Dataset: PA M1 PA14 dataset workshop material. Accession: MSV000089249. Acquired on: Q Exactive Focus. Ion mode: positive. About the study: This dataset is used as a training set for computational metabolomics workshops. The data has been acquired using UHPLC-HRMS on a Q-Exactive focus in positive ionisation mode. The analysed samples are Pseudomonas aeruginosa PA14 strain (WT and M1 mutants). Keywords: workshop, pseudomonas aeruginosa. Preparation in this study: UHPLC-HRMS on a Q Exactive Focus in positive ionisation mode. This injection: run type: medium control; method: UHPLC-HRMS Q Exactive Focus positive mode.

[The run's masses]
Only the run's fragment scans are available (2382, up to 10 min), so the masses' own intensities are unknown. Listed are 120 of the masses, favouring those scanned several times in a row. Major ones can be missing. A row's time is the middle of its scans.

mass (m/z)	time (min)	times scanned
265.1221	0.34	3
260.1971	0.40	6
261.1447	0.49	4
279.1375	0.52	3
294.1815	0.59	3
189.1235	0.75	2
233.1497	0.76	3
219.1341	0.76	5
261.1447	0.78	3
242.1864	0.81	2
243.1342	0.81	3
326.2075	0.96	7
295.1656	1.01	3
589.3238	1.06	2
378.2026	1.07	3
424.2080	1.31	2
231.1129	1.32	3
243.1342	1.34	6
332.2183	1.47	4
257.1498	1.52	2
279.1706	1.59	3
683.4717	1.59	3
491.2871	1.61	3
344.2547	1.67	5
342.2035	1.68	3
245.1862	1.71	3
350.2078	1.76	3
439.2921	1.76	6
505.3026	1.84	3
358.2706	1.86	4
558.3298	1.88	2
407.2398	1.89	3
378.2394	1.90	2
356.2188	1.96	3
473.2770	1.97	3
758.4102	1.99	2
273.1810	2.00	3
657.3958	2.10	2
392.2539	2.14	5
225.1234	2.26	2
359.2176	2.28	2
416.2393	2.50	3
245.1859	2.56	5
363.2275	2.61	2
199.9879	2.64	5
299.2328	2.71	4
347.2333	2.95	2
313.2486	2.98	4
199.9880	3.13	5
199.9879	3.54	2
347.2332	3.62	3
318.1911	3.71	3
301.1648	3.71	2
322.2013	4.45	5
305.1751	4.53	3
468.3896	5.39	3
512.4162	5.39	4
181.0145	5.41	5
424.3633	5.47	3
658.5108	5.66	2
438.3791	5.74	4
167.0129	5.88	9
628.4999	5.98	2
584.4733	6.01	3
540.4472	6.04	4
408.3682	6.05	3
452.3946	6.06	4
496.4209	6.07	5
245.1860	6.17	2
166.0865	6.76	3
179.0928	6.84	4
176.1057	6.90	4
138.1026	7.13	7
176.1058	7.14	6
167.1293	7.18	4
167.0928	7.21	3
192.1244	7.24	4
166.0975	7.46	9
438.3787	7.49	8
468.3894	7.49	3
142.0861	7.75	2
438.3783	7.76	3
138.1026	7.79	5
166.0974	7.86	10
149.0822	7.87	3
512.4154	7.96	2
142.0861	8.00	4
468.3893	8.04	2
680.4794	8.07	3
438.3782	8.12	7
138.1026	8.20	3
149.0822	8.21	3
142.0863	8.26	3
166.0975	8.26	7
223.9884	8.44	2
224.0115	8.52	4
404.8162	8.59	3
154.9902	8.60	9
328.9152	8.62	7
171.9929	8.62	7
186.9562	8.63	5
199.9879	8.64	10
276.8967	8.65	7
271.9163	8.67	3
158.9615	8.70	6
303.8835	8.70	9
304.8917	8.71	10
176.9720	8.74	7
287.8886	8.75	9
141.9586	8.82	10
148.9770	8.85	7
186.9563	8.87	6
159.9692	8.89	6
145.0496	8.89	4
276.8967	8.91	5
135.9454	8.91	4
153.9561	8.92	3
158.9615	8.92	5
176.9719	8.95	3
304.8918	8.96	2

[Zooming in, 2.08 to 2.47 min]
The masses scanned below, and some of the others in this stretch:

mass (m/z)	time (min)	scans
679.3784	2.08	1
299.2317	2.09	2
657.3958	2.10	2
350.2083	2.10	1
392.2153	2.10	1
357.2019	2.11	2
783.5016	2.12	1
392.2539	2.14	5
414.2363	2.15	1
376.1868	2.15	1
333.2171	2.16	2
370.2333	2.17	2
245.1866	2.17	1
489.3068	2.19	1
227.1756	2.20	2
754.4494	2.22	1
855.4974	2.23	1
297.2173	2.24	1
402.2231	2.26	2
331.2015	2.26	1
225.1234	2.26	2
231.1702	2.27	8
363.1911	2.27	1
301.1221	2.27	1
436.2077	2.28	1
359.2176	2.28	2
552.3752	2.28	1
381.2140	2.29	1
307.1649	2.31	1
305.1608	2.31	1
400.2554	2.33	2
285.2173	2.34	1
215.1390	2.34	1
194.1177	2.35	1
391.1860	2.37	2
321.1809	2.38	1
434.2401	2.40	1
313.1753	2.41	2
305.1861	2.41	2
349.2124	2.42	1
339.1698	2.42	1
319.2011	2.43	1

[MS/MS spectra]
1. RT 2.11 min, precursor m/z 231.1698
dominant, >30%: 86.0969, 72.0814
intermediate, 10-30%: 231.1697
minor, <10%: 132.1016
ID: Level 2: ValylIsoleucine | C11H22N2O3 | [M+H]+ | CCC(C)C(NC(=O)C(N)C(C)C)C(=O)O Could also be Leucylvaline (CC(C)CC(N)C(=O)NC(C(=O)O)C(C)C). Class: Organic acids and derivatives > Carboxylic acids and derivatives.
Fragment ions:
72.0814 = C4H10N+
86.0969 = C5H12N+
132.1016 = C6H14NO2+ loss of C5H9NO
231.1697 = C11H23N2O3+ (precursor)

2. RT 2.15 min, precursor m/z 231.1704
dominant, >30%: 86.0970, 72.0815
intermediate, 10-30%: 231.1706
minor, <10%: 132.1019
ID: C11H22N2O3, seen as [M+H]+. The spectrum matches ValylIsoleucine, CCC(C)C(NC(=O)C(N)C(C)C)C(=O)O (MSI level 2). The spectrum does not separate it from Leucylvaline (CC(C)CC(N)C(=O)NC(C(=O)O)C(C)C). Belongs to Organic acids and derivatives / Carboxylic acids and derivatives.
Fragment ions:
72.0815 = C4H10N+
86.0970 = C5H12N+
132.1019 = C6H14NO2+ loss of C5H9NO
231.1706 = C11H23N2O3+ (precursor)

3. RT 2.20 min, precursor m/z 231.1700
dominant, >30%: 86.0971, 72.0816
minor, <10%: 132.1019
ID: Level 2: ValylIsoleucine | C11H22N2O3 | [M+H]+ | CCC(C)C(NC(=O)C(N)C(C)C)C(=O)O Alternative with the same formula: Leucylvaline (CC(C)CC(N)C(=O)NC(C(=O)O)C(C)C).
Fragment ions:
72.0816 = C4H10N+
86.0971 = C5H12N+
132.1019 = C6H14NO2+ loss of C5H9NO

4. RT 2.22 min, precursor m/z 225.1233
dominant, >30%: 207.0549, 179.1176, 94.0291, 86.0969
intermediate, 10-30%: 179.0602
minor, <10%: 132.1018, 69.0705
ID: Tentatively 3-methyl-2-(1H-pyrrole-2-carbonylamino)pentanoic acid, CCC(C)C(NC(=O)c1ccc[nH]1)C(=O)O or a related isomer (C11H16N2O3, [M+H]+). Confidence 0.51. Class: Carboxylic acids and derivatives.
Structure candidates for C11H16N2O3 [M+H]+, most likely first:
3-methyl-2-(1H-pyrrole-2-carbonylamino)pentanoic acid, CCC(C)C(NC(=O)c1ccc[nH]1)C(=O)O, p=0.41
none of these, p=0.59
Fragment ions:
69.0705 = C5H9+
86.0969 = C5H12N+
94.0291 = C5H4NO+
132.1018 = C6H14NO2+ loss of C5H3NO
179.1176 = C10H15N2O+ loss of CH2O2

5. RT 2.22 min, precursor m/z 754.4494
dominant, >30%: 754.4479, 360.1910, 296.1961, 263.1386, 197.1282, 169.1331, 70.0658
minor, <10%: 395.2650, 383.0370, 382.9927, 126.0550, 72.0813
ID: Composition C39H60N7O8+; not identified further. Confidence 0.99.
Fragment ions:
70.0658 = C4H8N+
72.0813 = C4H10N+
126.0550 = C6H8NO2+
169.1331 = C9H17N2O+
197.1282 = C10H17N2O2+
263.1386 = C12H17N5O2+•
296.1961 = C13H24N6O2+•
360.1910 = C17H24N6O3+•
395.2650 = C19H39O8+
754.4479 = C39H60N7O8+ (precursor)

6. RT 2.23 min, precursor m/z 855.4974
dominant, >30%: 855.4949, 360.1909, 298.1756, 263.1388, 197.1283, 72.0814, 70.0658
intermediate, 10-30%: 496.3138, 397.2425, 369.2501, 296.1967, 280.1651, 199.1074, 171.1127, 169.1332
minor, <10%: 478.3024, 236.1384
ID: Tentatively CC(C)C(NC(=O)C(NC(=O)C1CCCN1C(=O)C(N)C(C)O)C(C)C)C(=O)NC(C(=O)N1CCCC1C(=O)N1CCCC1C(=O)NC(Cc1ccccc1)C(=O)O)C(C)C or a related isomer (C43H66N8O10, [M+H]+). Confidence 0.51. Class: Polypeptides.
Fragment ions:
70.0658 = C4H8N+
72.0814 = C4H10N+
169.1332 = C9H17N2O+
171.1127 = C8H15N2O2+
197.1283 = C10H17N2O2+
199.1074 = C9H15N2O3+
263.1388 = C14H19N2O3+
280.1651 = C12H20N6O2+•
296.1967 = C15H26N3O3+
298.1756 = C12H22N6O3+•
855.4949 = C43H67N8O10+ (precursor)

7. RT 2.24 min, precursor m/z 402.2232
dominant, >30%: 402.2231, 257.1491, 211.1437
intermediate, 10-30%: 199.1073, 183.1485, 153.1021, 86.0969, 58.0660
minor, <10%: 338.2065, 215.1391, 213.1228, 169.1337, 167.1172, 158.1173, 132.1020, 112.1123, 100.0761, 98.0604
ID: Ion C18H32N3O7+, likely [M+H]+ of C18H31N3O7; structure open.

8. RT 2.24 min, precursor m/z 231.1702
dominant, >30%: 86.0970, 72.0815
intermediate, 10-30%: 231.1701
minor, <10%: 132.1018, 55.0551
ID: Putatively ValylIsoleucine (C11H22N2O3, [M+H]+): CCC(C)C(NC(=O)C(N)C(C)C)C(=O)O The isomer Leucylvaline (CC(C)CC(N)C(=O)NC(C(=O)O)C(C)C) fits about as well. (Organic acids and derivatives / Carboxylic acids and derivatives).
Fragment ions:
55.0551 = C4H7+
72.0815 = C4H10N+
86.0970 = C5H12N+
132.1018 = C6H14NO2+ loss of C5H9NO
231.1701 = C11H23N2O3+ (precursor)

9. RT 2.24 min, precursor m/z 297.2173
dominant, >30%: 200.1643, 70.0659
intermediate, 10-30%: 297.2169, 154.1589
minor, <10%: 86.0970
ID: Composition C16H29N2O3+; not identified further. Confidence 0.97. Class: Carboxylic acids and derivatives.
Fragment ions:
70.0659 = C4H8N+
86.0970 = C5H12N+
154.1589 = C10H20N+
200.1643 = C11H22NO2+ loss of C5H7NO
297.2169 = C16H29N2O3+ (precursor)

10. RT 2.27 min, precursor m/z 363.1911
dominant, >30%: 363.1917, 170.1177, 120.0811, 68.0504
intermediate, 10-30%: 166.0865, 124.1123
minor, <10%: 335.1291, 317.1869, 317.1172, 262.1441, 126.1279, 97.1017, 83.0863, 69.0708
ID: Ion C19H27N2O5+, likely [M+H]+ of C19H26N2O5; structure open. Confidence 0.98. Class: Carboxylic acids and derivatives.
Fragment ions:
68.0504 = C4H6N+
69.0708 = C5H9+
83.0863 = C6H11+
97.1017 = C7H13+
120.0811 = C8H10N+
124.1123 = C8H14N+
126.1279 = C8H16N+
166.0865 = C9H12NO2+
170.1177 = C9H16NO2+
262.1441 = C15H20NO3+
317.1869 = C18H25N2O3+ loss of CH2O2
363.1917 = C19H27N2O5+ (precursor)

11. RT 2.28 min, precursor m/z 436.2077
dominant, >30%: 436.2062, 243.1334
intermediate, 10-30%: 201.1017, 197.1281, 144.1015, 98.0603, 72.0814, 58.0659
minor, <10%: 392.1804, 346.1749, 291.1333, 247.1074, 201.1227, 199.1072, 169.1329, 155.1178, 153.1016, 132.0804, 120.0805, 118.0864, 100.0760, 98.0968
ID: Ion C21H30N3O7+, likely [M+H]+ of C21H29N3O7; structure open. Confidence 0.80.
Fragment ions:
58.0659 = C3H8N+
72.0814 = C4H10N+
98.0603 = C5H8NO+
98.0968 = C6H12N+
100.0760 = C5H10NO+
118.0864 = C5H12NO2+
120.0805 = C8H10N+
132.0804 = C9H10N+
144.1015 = C7H14NO2+
153.1016 = C8H13N2O+
155.1178 = C8H15N2O+
169.1329 = C9H17N2O+
197.1281 = C10H17N2O2+
199.1072 = C9H15N2O3+
201.1017 = C12H13N2O+
247.1074 = C13H15N2O3+
436.2062 = C21H30N3O7+ (precursor)

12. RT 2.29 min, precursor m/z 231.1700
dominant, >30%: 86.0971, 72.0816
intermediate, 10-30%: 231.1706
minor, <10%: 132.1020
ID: [M+H]+, C11H22N2O3, CCC(C)C(NC(=O)C(N)C(C)C)C(=O)O, ValylIsoleucine [level 2] The spectrum does not separate it from Leucylvaline (CC(C)CC(N)C(=O)NC(C(=O)O)C(C)C).
Fragment ions:
72.0816 = C4H10N+
86.0971 = C5H12N+
132.1020 = C6H14NO2+ loss of C5H9NO
231.1706 = C11H23N2O3+ (precursor)

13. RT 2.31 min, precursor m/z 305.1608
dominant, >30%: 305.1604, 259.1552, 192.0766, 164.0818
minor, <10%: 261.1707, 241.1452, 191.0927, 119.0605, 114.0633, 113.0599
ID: Tentative composition C14H25O7+. May be an in-source fragment.

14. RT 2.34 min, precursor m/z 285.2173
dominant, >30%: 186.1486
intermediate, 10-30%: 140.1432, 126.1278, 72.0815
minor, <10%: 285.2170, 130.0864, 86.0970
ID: Ion C15H29N2O3+, likely [M+H]+ of C15H28N2O3; structure open. Confidence 0.89.
Fragment ions:
72.0815 = C4H10N+
86.0970 = C5H12N+
126.1278 = C8H16N+
130.0864 = C6H12NO2+
140.1432 = C9H18N+
186.1486 = C10H20NO2+ loss of C5H9NO
285.2170 = C15H29N2O3+ (precursor)

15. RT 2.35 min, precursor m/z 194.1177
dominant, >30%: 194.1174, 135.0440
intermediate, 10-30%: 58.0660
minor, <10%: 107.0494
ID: [M]+ of C11H16NO2; best candidate, uncertain: (4-carboxyphenyl)methyl-trimethylazanium, C[N+](C)(C)Cc1ccc(C(=O)O)cc1. Confidence 0.58.
Structure candidates for C11H16NO2 [M]+, most likely first:
(4-carboxyphenyl)methyl-trimethylazanium, C[N+](C)(C)Cc1ccc(C(=O)O)cc1, p=0.58
(3-carboxyphenyl)methyl-trimethylazanium, C[N+](C)(C)Cc1cccc(C(=O)O)c1, p=0.06
none of these, p=0.36
Fragment ions:
58.0660 = C3H8N+
107.0494 = C7H7O+ loss of C4H9NO
135.0440 = C8H7O2+ loss of C3H9N
194.1174 = C11H16NO2+ (precursor)

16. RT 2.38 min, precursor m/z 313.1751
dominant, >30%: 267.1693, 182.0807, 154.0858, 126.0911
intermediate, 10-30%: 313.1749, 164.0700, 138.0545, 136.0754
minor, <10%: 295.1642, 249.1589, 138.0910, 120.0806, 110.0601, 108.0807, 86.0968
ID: Ion C15H25N2O5+, likely [M+H]+ of C15H24N2O5; structure open. A better scan would help confirm this. Confidence 0.75.
Fragment ions:
86.0968 = C5H12N+
108.0807 = C7H10N+
110.0601 = C6H8NO+
120.0806 = C8H10N+
126.0911 = C7H12NO+
136.0754 = C8H10NO+
138.0545 = C7H8NO2+
138.0910 = C8H12NO+
154.0858 = C8H12NO2+
164.0700 = C9H10NO2+
182.0807 = C9H12NO3+
313.1749 = C15H25N2O5+ (precursor)

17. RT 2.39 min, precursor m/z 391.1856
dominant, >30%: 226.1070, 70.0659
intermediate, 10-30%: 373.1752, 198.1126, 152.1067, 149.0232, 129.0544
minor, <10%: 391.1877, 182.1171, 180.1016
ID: Ion C20H27N2O6+, likely [M+H]+ of C20H26N2O6; structure open. Confidence 1.00.
Fragment ions:
70.0659 = C4H8N+
129.0544 = C6H9O3+
149.0232 = C8H5O3+
152.1067 = C9H14NO+
180.1016 = C10H14NO2+
182.1171 = C10H16NO2+
198.1126 = C10H16NO3+
226.1070 = C11H16NO4+
391.1877 = C20H27N2O6+ (precursor)

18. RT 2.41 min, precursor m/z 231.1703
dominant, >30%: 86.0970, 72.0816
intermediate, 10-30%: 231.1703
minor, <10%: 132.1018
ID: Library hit: ValylIsoleucine; C11H22N2O3; [M+H]+; CCC(C)C(NC(=O)C(N)C(C)C)C(=O)O. Ambiguous: Leucylvaline (CC(C)CC(N)C(=O)NC(C(=O)O)C(C)C) fits too.
Fragment ions:
72.0816 = C4H10N+
86.0970 = C5H12N+
132.1018 = C6H14NO2+ loss of C5H9NO
231.1703 = C11H23N2O3+ (precursor)

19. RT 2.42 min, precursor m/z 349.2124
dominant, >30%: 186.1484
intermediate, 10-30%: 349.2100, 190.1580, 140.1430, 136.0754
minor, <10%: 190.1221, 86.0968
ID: Tentative composition C19H29N2O4+. Confidence 0.53.
Fragment ions:
86.0968 = C5H12N+
136.0754 = C8H10NO+
140.1430 = C9H18N+
186.1484 = C10H20NO2+
190.1221 = C12H16NO+
349.2100 = C19H29N2O4+ (precursor)

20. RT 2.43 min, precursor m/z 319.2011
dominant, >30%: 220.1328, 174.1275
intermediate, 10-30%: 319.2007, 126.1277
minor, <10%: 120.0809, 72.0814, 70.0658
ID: Tentative composition C18H27N2O3+. Confidence 0.54.
Fragment ions:
70.0658 = C4H8N+
72.0814 = C4H10N+
120.0809 = C8H10N+
126.1277 = C8H16N+
174.1275 = C12H16N+
220.1328 = C13H18NO2+ loss of C5H9NO
319.2007 = C18H27N2O3+ (precursor)

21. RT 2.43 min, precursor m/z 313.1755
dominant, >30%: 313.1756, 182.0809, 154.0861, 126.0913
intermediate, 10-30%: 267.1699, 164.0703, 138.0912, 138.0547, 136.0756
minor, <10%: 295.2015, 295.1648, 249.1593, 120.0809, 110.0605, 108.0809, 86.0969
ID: Ion C15H25N2O5+, likely [M+H]+ of C15H24N2O5; structure open. Confidence 0.95. Class: Carboxylic acids and derivatives.
Fragment ions:
86.0969 = C5H12N+
108.0809 = C7H10N+
110.0605 = C6H8NO+
120.0809 = C8H10N+
126.0913 = C7H12NO+
136.0756 = C8H10NO+
138.0547 = C7H8NO2+
138.0912 = C8H12NO+
154.0861 = C8H12NO2+
164.0703 = C9H10NO2+
182.0809 = C9H12NO3+
249.1593 = C14H21N2O2+ loss of CH2O2 + H2O
313.1756 = C15H25N2O5+ (precursor)

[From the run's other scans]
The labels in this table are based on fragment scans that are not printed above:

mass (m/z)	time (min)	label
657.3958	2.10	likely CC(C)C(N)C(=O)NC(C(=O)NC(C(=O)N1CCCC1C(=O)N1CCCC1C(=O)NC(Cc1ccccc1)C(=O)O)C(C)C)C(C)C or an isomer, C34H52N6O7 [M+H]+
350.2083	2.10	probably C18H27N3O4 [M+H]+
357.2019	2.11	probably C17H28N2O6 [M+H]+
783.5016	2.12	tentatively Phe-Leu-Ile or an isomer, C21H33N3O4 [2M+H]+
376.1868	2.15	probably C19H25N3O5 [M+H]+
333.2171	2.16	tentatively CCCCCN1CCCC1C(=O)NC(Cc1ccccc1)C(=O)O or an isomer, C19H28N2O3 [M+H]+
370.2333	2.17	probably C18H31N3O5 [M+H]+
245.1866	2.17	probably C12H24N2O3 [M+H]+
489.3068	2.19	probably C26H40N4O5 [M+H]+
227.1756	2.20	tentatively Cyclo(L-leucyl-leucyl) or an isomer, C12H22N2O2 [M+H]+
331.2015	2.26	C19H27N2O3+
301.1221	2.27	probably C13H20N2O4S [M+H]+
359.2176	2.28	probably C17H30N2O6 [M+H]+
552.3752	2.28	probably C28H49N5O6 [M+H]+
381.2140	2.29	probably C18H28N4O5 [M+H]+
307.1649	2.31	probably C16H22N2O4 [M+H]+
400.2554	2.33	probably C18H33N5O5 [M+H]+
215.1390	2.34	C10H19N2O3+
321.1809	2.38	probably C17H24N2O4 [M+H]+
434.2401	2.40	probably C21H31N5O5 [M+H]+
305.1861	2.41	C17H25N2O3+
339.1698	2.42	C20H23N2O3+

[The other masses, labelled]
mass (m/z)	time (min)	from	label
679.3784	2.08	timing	probably [M+Na]+ of the molecule that gives 657.3958 (C34H52N6O7)
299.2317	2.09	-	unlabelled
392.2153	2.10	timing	probably [M+Na]+ of the molecule that gives 370.2333 (C18H31N3O5)
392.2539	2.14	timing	probably [M+H]+ of the molecule that gives 783.5016 (tentatively Phe-Leu-Ile or an isomer)
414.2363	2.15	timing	probably [M+Na]+ of the molecule that gives 783.5016 (tentatively Phe-Leu-Ile or an isomer)
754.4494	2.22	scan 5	C39H60N7O8+
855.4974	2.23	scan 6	tentatively CC(C)C(NC(=O)C(NC(=O)C1CCCN1C(=O)C(N)C(C)O)C(C)C)C(=O)NC(C(=O)N1CCCC1C(=O)N1CCCC1C(=O)NC(Cc1ccccc1)C(=O)O)C(C)C or an isomer, C43H66N8O10 [M+H]+
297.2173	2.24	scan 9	C16H29N2O3+
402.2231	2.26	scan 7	probably C18H31N3O7 [M+H]+
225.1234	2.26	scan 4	tentatively 3-methyl-2-(1H-pyrrole-2-carbonylamino)pentanoic acid or an isomer, C11H16N2O3 [M+H]+
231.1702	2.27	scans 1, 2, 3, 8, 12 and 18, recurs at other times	putatively ValylIsoleucine or an isomer, C11H22N2O3 [M+H]+ (perhaps background, or a peak's tail)
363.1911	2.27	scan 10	probably C19H26N2O5 [M+H]+
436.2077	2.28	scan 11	probably C21H29N3O7 [M+H]+
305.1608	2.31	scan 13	tentatively C14H25O7+
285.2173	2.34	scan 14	probably C15H28N2O3 [M+H]+
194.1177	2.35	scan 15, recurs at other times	tentatively (4-carboxyphenyl)methyl-trimethylazanium, C11H16NO2 [M]+, usually a lab contaminant (perhaps background, or a peak's tail)
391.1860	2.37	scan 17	probably C20H26N2O6 [M+H]+
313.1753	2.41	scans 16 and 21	probably C15H24N2O5 [M+H]+
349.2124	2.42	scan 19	tentatively C19H29N2O4+
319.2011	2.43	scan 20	tentatively C18H27N2O3+

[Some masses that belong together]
- At 2.10 min, 2 masses probably come from one molecule, likely CC(C)C(N)C(=O)NC(C(=O)NC(C(=O)N1CCCC1C(=O)N1CCCC1C(=O)NC(Cc1ccccc1)C(=O)O)C(C)C)C(C)C or an isomer (C34H52N6O7): 657.3958 [M+H]+ and 679.3784 [M+Na]+.
- At 2.12 min, 3 masses probably come from one molecule, tentatively Phe-Leu-Ile or an isomer (C21H33N3O4): 783.5016 [2M+H]+, 392.2539 [M+H]+ and 414.2363 [M+Na]+.
- At 2.17 min, 2 masses probably come from one molecule, C18H31N3O5: 370.2333 [M+H]+ and 392.2153 [M+Na]+.